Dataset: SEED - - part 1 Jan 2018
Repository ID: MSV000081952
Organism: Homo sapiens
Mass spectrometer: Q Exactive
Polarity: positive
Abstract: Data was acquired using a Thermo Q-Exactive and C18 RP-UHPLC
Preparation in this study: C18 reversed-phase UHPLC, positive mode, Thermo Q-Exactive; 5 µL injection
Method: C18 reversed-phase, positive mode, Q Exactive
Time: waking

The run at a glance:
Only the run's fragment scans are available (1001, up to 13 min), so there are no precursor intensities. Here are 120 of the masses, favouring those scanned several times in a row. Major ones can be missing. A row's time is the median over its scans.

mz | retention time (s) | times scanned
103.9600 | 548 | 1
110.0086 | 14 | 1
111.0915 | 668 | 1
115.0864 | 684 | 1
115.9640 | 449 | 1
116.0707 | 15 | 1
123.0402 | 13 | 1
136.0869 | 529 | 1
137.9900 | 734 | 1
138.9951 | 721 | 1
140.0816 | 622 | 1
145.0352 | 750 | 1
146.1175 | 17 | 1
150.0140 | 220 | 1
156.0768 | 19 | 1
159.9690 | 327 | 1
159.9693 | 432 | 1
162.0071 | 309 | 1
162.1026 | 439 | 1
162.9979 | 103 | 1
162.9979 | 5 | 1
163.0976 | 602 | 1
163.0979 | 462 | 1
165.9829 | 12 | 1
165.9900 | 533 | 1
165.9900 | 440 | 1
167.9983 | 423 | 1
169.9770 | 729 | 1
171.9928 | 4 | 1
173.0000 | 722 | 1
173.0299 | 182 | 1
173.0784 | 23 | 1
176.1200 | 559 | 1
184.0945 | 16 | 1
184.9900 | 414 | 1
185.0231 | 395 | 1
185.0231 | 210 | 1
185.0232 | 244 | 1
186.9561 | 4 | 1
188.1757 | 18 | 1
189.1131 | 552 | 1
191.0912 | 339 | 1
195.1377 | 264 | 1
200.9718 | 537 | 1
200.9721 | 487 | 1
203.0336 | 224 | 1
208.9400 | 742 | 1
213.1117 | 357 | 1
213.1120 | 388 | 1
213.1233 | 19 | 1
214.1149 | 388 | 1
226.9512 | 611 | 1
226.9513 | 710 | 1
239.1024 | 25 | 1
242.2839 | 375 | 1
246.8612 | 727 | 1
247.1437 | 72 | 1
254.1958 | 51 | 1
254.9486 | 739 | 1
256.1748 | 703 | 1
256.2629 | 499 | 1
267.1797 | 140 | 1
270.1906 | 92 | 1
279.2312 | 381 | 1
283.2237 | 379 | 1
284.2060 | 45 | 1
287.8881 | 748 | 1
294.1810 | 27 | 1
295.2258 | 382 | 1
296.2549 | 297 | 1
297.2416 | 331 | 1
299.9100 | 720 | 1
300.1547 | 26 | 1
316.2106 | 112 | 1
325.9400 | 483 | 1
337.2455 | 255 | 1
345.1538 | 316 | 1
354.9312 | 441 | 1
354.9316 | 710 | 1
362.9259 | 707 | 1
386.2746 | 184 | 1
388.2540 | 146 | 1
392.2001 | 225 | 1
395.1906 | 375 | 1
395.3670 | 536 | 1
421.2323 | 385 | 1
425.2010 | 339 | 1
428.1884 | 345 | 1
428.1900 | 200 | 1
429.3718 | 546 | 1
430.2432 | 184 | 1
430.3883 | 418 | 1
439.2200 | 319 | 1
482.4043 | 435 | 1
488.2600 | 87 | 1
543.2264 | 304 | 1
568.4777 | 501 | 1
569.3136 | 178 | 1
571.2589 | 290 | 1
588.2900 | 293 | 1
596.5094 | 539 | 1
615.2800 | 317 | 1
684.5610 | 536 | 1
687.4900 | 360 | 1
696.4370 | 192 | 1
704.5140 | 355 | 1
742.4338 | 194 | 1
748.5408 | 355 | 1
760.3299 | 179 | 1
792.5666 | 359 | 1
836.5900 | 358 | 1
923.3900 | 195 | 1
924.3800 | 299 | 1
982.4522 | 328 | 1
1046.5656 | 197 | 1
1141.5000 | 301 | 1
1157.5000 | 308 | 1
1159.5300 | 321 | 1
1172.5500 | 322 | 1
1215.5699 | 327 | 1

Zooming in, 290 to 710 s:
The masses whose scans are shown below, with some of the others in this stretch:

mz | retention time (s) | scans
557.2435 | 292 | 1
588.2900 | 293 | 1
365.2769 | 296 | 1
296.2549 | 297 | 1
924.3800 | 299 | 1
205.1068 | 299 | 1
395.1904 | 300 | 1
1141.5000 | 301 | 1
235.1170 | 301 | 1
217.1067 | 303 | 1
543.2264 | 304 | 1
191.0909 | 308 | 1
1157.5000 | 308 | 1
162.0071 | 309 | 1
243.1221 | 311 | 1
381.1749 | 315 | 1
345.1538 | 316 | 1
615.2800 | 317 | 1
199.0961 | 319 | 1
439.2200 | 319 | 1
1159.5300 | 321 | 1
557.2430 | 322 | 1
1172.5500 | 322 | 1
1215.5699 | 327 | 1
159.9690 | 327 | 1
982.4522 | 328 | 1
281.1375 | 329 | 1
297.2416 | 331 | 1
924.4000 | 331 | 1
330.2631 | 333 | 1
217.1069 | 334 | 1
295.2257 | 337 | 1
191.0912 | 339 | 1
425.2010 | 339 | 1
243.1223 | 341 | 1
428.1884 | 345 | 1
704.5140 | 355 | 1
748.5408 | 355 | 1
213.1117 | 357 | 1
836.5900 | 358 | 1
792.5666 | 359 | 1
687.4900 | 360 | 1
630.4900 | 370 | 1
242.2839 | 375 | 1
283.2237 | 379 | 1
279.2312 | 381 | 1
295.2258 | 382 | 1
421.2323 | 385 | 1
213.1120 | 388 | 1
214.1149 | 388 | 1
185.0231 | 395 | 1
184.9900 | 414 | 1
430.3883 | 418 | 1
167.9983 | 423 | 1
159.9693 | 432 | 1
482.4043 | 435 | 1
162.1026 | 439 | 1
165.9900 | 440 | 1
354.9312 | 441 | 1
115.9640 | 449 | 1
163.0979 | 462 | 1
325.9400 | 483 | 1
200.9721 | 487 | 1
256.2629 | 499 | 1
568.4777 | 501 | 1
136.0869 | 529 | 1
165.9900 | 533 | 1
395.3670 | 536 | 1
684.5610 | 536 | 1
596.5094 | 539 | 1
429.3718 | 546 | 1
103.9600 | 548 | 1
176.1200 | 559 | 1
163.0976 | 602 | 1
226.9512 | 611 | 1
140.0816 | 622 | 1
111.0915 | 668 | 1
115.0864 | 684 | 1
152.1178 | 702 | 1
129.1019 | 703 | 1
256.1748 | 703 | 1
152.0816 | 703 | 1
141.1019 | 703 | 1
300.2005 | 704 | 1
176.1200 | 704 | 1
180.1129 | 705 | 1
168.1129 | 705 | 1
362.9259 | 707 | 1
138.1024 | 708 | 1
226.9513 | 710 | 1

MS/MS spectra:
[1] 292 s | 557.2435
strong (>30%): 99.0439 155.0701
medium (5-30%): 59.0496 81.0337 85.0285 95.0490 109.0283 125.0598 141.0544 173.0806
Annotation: Fragments: 155.0701 C8H11O3+, 99.0439 C5H7O2+. Composition C23H41O15+; not identified further. (p = 0.97)

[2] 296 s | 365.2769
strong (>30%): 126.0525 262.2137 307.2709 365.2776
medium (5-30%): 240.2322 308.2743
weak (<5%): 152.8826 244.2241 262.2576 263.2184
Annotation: Fragments: 307.2709 C17H36N2NaO+, 126.0525 C4H9NNaO2+. [M+Na]+ of C19H38N2O3: Lauramidopropyl betaine, CCCCCCCCCCCC(=O)NCCC[N+](C)(C)CC(=O)[O-], or an isomer much like it. (p = 0.94) Class: Carboxylic acids and derivatives.

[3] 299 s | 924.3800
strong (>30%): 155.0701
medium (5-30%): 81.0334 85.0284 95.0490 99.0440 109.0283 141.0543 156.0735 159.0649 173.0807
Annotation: Small ions: 85.0284 C4H5O2+.

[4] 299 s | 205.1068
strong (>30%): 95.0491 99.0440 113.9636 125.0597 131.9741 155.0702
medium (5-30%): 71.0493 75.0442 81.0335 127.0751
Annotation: Assigned ions: 155.0702 C8H11O3+, 127.0751 C7H11O2+, 125.0597 C7H9O2+, 99.0440 C5H7O2+, 95.0491 C6H7O+, 71.0493 C4H7O+. Composition C9H17O5+; not identified further. (p = 0.99)

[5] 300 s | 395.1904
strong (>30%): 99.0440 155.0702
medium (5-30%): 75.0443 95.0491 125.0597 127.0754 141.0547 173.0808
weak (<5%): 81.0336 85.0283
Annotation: Fragments: 155.0702 C8H11O3+, 99.0440 C5H7O2+, 95.0491 C6H7O+. C17H31O10+; most likely C17H30O10 as [M+H]+. No structure assigned. (p = 0.80).
Candidates for C17H30O10 [M+H]+, with the chance of each: COCC1OC(OC2C3COC(O3)C(OC)C2OC)C(OC)C(OC)C1O (in silico) 10% | COCC1OC(OC2C3COC(O3)C(O)C2OC)C(OC)C(OC)C1OC (in silico) 3% | COCC1OC(OC2C=C(OC)C(O)OC2CO)C(OC)C(OC)C1OC 3% | COCC1OC(OC2C3COC(O3)C(OC)C2OC)C(O)C(OC)C1OC (in silico) 3% | not listed 81%

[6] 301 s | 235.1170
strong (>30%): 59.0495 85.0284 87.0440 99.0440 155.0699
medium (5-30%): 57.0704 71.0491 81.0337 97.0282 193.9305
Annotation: Fragments: 99.0440 C5H7O2+, 87.0440 C4H7O2+, 59.0495 C3H7O+. Composition C10H19O6+; not identified further. (p = 0.99)

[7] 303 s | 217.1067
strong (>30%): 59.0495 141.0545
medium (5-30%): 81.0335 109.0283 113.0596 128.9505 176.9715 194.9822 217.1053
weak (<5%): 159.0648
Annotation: Fragments: 141.0545 C7H9O3+, 109.0283 C6H5O2+, 81.0335 C5H5O+, 59.0495 C3H7O+. Composition C10H17O5+; not identified further. (p = 0.93)

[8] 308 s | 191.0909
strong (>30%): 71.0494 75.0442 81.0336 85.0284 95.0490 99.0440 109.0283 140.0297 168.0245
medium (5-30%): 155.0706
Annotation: Assigned ions: 109.0283 C6H5O2+, 99.0440 C5H7O2+, 95.0490 C6H7O+, 85.0284 C4H5O2+, 81.0336 C5H5O+, 75.0442 C3H7O2+. Composition C8H15O5+; not identified further. (p = 0.93).
Candidates, with the chance of each: COCC1OC(O)C(OC)C(O)C1O as [M+H-H2O]+ 6% | 2,4-dimethoxy-6,8-dioxabicyclo[3.2.1]octan-3-ol, COC1C2COC(O2)C(OC)C1O as [M+H]+ 3% | 3,6-di-O-methyl-glucose, COCC1OC(O)C(O)C(OC)C1O as [M+H-H2O]+ 3% | not listed 88%

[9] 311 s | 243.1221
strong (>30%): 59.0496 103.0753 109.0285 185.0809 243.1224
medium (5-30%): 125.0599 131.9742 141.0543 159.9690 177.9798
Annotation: Assigned product ions: 103.0753 C5H11O2+, 59.0496 C3H7O+. Composition C12H19O5+; not identified further. (p = 0.99)

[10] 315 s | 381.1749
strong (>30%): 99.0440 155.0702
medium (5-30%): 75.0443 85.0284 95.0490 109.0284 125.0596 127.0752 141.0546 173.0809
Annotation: Assigned ions: 155.0702 C8H11O3+, 99.0440 C5H7O2+. Composition C16H29O10+; not identified further. (p = 0.98)

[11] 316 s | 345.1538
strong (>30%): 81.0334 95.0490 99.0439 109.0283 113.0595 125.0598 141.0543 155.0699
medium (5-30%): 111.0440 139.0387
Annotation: Fragments: 155.0699 C8H11O3+, 141.0543 C7H9O3+. Composition C16H25O8+; not identified further. (p = 0.93)

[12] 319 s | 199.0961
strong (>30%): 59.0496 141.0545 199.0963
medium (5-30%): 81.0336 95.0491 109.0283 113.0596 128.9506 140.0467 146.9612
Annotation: Fragment formulas: 141.0545 C7H9O3+, 109.0283 C6H5O2+, 59.0496 C3H7O+. Composition C10H15O4+; not identified further. (p = 0.99)

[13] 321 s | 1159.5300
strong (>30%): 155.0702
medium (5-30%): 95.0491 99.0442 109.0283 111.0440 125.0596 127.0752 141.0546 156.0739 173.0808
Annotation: Small ions: 141.0546 C7H9O3+, 99.0442 C5H7O2+, 95.0491 C6H7O+.

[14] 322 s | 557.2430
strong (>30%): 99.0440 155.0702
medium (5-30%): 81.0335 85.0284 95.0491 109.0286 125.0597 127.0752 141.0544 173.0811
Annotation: Assigned product ions: 155.0702 C8H11O3+, 99.0440 C5H7O2+. Composition C23H41O15+; not identified further. (p = 0.97)

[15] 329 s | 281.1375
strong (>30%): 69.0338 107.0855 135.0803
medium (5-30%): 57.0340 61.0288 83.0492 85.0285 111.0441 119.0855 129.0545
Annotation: Fragment formulas: 135.0803 C9H11O+, 107.0855 C8H11+, 85.0285 C4H5O2+, 69.0338 C4H5O+. Composition C15H21O5+; not identified further. (p = 1.00).
Candidates for C15H22O6 [M+H-H2O]+, with the chance of each: Cc1ccc(C2OC(CO)C(O)C(C(O)CO)O2)cc1C 27% | Cc1ccc(C2OCC(O)C(C(O)C(O)CO)O2)cc1C 9% | Cc1ccc(C2OCC(O)C(C(O)C(O)CO)O2)c(C)c1 7% | not listed 57%

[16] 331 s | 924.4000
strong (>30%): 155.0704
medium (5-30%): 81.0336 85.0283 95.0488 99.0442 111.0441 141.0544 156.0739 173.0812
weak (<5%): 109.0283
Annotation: Small ions: 155.0704 C8H11O3+, 111.0441 C6H7O2+, 99.0442 C5H7O2+, 85.0283 C4H5O2+, 81.0336 C5H5O+.

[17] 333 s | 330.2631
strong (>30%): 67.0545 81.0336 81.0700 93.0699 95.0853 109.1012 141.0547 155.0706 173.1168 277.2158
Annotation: Peaks explained: 277.2158 C18H29O2+, 109.1012 C8H13+, 95.0853 C7H11+, 93.0699 C7H9+, 81.0700 C6H9+, 67.0545 C5H7+. Composition C18H36NO4+; not identified further. (p = 1.00)

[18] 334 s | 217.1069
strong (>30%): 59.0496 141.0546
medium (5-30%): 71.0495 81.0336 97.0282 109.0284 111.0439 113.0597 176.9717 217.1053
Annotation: Fragment formulas: 141.0546 C7H9O3+, 113.0597 C6H9O2+, 59.0496 C3H7O+. Composition C10H17O5+; not identified further. (p = 0.93)

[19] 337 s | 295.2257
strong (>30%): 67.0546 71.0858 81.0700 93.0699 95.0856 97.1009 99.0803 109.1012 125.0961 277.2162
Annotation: Fragments: 277.2162 C18H29O2+, 99.0803 C6H11O+, 71.0858 C5H11+. Composition C18H31O3+; not identified further. (p = 1.00) Class: Fatty Acyls.

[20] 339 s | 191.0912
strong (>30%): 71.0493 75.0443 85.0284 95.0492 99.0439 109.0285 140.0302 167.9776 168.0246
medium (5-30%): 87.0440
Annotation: Composition C8H15O5+; not identified further. (p = 0.93).
Candidates, with the chance of each: COCC1OC(O)C(OC)C(O)C1O as [M+H-H2O]+ 6% | 2,4-dimethoxy-6,8-dioxabicyclo[3.2.1]octan-3-ol, COC1C2COC(O2)C(OC)C1O as [M+H]+ 3% | 3,6-di-O-methyl-glucose, COCC1OC(O)C(O)C(OC)C1O as [M+H-H2O]+ 3% | not listed 88%

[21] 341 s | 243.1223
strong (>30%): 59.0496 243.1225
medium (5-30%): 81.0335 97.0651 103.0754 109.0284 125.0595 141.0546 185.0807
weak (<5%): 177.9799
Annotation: Composition C12H19O5+; not identified further. (p = 0.99)

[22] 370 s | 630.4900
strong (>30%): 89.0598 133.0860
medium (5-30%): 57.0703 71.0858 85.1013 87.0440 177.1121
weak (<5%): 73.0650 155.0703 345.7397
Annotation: Candidate ion formulas, none certain: C35H68NO8+ 0.24. Small ions: 133.0860 C6H13O3+, 89.0598 C4H9O2+, 85.1013 C6H13+, 71.0858 C5H11+, 57.0703 C4H9+. Possible markers: 133.0860 (polyethylene glycol unit), 89.0598 (polyethylene glycol unit).

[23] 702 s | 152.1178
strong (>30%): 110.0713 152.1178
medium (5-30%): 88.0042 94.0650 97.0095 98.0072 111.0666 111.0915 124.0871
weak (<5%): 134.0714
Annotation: Peaks explained: 124.0871 C6H10N3+, 110.0713 C5H8N3+. Composition C8H14N3+; not identified further. (p = 0.95)

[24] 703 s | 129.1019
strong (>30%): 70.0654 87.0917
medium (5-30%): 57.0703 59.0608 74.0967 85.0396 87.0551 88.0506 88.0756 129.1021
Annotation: Assigned ions: 87.0917 C4H11N2+, 70.0654 C4H8N+. C6H13N2O+; most likely C6H12N2O as [M+H]+. No structure assigned. (p = 0.97).
Candidates for C6H12N2O [M+H]+, with the chance of each: N-butanimidoylacetamide, CCCC(=N)NC(C)=O 11% | CCN=C(C)NC(C)=O (in silico) 3% | not listed 86%

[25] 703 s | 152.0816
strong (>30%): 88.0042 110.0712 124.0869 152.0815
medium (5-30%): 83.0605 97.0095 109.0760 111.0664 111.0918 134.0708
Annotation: Assigned ions: 124.0869 C6H10N3+, 110.0712 C5H8N3+. Composition C7H10N3O+; not identified further. (p = 1.00)

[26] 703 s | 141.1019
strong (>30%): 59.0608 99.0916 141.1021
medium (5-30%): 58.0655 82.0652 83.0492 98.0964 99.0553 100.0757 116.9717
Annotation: Peaks explained: 99.0916 C5H11N2+, 83.0492 C5H7O+, 59.0608 C2H7N2+. Composition C7H13N2O+; not identified further. (p = 1.00)

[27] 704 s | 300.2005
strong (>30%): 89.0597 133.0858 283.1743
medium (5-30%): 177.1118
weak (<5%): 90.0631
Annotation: Fragments: 283.1743 C12H27O7+, 133.0858 C6H13O3+, 89.0597 C4H9O2+. [M+NH4]+ of C12H26O7: Hexaethylene glycol, OCCOCCOCCOCCOCCOCCO, or an isomer much like it. (p = 0.94). Class: Organooxygen compounds.
Candidates for C12H26O7 [M+NH4]+, with the chance of each: Hexaethylene glycol, OCCOCCOCCOCCOCCOCCO 47% | not listed 53%

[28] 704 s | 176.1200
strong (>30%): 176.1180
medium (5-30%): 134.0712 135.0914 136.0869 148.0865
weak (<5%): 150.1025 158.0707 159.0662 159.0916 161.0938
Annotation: Fragment formulas: 148.0865 C8H10N3+, 136.0869 C7H10N3+, 135.0914 C8H11N2+. Composition C10H14N3+; not identified further. (p = 0.92)

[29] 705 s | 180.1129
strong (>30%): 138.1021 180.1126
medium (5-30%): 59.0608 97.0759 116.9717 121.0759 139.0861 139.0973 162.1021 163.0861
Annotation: Assigned product ions: 138.1021 C7H12N3+, 97.0759 C5H9N2+. Composition C9H14N3O+; not identified further. (p = 0.99)

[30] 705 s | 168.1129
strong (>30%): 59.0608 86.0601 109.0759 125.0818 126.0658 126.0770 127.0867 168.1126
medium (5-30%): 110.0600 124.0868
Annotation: Fragment formulas: 126.0658 C5H8N3O+, 109.0759 C6H9N2+, 86.0601 C4H8NO+. Composition C8H14N3O+; not identified further. (p = 0.96)

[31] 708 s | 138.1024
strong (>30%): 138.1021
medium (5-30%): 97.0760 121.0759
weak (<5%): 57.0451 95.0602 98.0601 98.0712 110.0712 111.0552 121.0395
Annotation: Fragment formulas: 121.0759 C7H9N2+, 98.0712 C4H8N3+, 97.0760 C5H9N2+, 57.0451 C2H5N2+. Composition C7H12N3+; not identified further. (p = 1.00)

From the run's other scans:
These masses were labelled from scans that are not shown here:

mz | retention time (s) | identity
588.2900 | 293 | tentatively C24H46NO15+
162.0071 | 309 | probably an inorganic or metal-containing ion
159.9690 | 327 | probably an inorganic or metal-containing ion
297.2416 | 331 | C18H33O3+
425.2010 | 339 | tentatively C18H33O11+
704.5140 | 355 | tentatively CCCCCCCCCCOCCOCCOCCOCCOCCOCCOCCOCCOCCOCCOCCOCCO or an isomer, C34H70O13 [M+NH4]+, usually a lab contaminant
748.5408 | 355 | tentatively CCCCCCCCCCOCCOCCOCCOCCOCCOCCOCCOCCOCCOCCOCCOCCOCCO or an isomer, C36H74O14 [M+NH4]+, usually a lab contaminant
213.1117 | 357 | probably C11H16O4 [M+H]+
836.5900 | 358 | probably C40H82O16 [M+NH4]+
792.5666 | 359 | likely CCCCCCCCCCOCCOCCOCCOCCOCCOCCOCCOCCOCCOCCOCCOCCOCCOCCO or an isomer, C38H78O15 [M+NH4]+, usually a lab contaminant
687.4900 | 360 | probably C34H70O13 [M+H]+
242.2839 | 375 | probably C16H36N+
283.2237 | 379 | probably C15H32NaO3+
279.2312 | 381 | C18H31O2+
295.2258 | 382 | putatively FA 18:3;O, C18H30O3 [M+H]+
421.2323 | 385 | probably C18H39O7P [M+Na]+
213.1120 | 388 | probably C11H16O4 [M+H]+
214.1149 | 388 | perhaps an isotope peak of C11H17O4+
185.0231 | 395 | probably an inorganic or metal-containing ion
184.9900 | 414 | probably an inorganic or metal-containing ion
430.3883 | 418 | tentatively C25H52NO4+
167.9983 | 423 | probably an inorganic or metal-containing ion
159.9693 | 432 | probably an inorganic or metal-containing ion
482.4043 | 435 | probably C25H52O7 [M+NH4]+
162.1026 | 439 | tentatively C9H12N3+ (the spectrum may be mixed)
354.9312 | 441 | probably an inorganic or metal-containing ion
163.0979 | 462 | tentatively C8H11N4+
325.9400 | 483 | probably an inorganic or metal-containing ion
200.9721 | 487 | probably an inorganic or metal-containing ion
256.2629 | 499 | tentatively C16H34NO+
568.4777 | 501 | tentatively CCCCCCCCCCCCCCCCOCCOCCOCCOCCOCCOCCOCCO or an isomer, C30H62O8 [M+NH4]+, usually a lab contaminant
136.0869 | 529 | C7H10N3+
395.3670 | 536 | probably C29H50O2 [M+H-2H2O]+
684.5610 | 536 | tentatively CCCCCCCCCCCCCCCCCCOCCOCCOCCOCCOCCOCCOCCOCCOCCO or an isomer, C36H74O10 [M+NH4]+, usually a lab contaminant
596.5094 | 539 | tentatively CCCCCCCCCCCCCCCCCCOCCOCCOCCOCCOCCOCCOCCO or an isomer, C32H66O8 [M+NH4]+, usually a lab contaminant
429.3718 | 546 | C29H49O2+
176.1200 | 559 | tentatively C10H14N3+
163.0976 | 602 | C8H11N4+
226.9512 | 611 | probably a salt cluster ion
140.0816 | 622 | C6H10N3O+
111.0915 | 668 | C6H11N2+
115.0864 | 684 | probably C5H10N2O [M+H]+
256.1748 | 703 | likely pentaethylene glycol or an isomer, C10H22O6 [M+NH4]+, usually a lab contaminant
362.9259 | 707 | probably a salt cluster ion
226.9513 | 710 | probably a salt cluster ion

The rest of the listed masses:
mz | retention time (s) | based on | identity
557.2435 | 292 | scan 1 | C23H41O15+
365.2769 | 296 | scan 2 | Lauramidopropyl betaine or an isomer, C19H38N2O3 [M+Na]+, usually a lab contaminant
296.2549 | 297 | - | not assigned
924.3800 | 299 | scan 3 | not assigned
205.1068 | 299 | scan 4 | C9H17O5+
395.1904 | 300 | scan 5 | probably C17H30O10 [M+H]+
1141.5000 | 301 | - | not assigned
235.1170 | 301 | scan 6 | C10H19O6+
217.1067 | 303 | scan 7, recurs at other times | C10H17O5+ (perhaps background, or a peak's tail)
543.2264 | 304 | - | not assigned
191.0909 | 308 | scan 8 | C8H15O5+
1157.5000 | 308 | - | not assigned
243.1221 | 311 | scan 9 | C12H19O5+
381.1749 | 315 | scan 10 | C16H29O10+
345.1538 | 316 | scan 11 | C16H25O8+
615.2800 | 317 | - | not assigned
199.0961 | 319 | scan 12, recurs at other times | C10H15O4+ (perhaps background, or a peak's tail)
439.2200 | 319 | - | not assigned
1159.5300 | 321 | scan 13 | not assigned
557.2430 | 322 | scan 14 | C23H41O15+
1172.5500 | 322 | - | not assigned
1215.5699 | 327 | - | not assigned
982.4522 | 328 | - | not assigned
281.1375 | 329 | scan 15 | C15H21O5+
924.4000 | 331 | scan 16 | not assigned
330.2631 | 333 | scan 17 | C18H36NO4+
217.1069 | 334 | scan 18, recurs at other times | C10H17O5+ (perhaps background, or a peak's tail)
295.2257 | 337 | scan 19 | C18H31O3+
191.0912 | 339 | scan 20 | C8H15O5+
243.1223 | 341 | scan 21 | C12H19O5+
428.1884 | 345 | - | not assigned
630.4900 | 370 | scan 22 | not assigned
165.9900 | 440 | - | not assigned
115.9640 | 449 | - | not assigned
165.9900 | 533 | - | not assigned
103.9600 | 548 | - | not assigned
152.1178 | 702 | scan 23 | C8H14N3+
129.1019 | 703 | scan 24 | probably C6H12N2O [M+H]+
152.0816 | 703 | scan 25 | C7H10N3O+
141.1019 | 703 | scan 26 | C7H13N2O+
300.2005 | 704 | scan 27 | Hexaethylene glycol or an isomer, C12H26O7 [M+NH4]+, usually a lab contaminant
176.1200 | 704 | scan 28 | C10H14N3+
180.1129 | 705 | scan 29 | C9H14N3O+
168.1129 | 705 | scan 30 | C8H14N3O+
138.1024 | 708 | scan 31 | C7H12N3+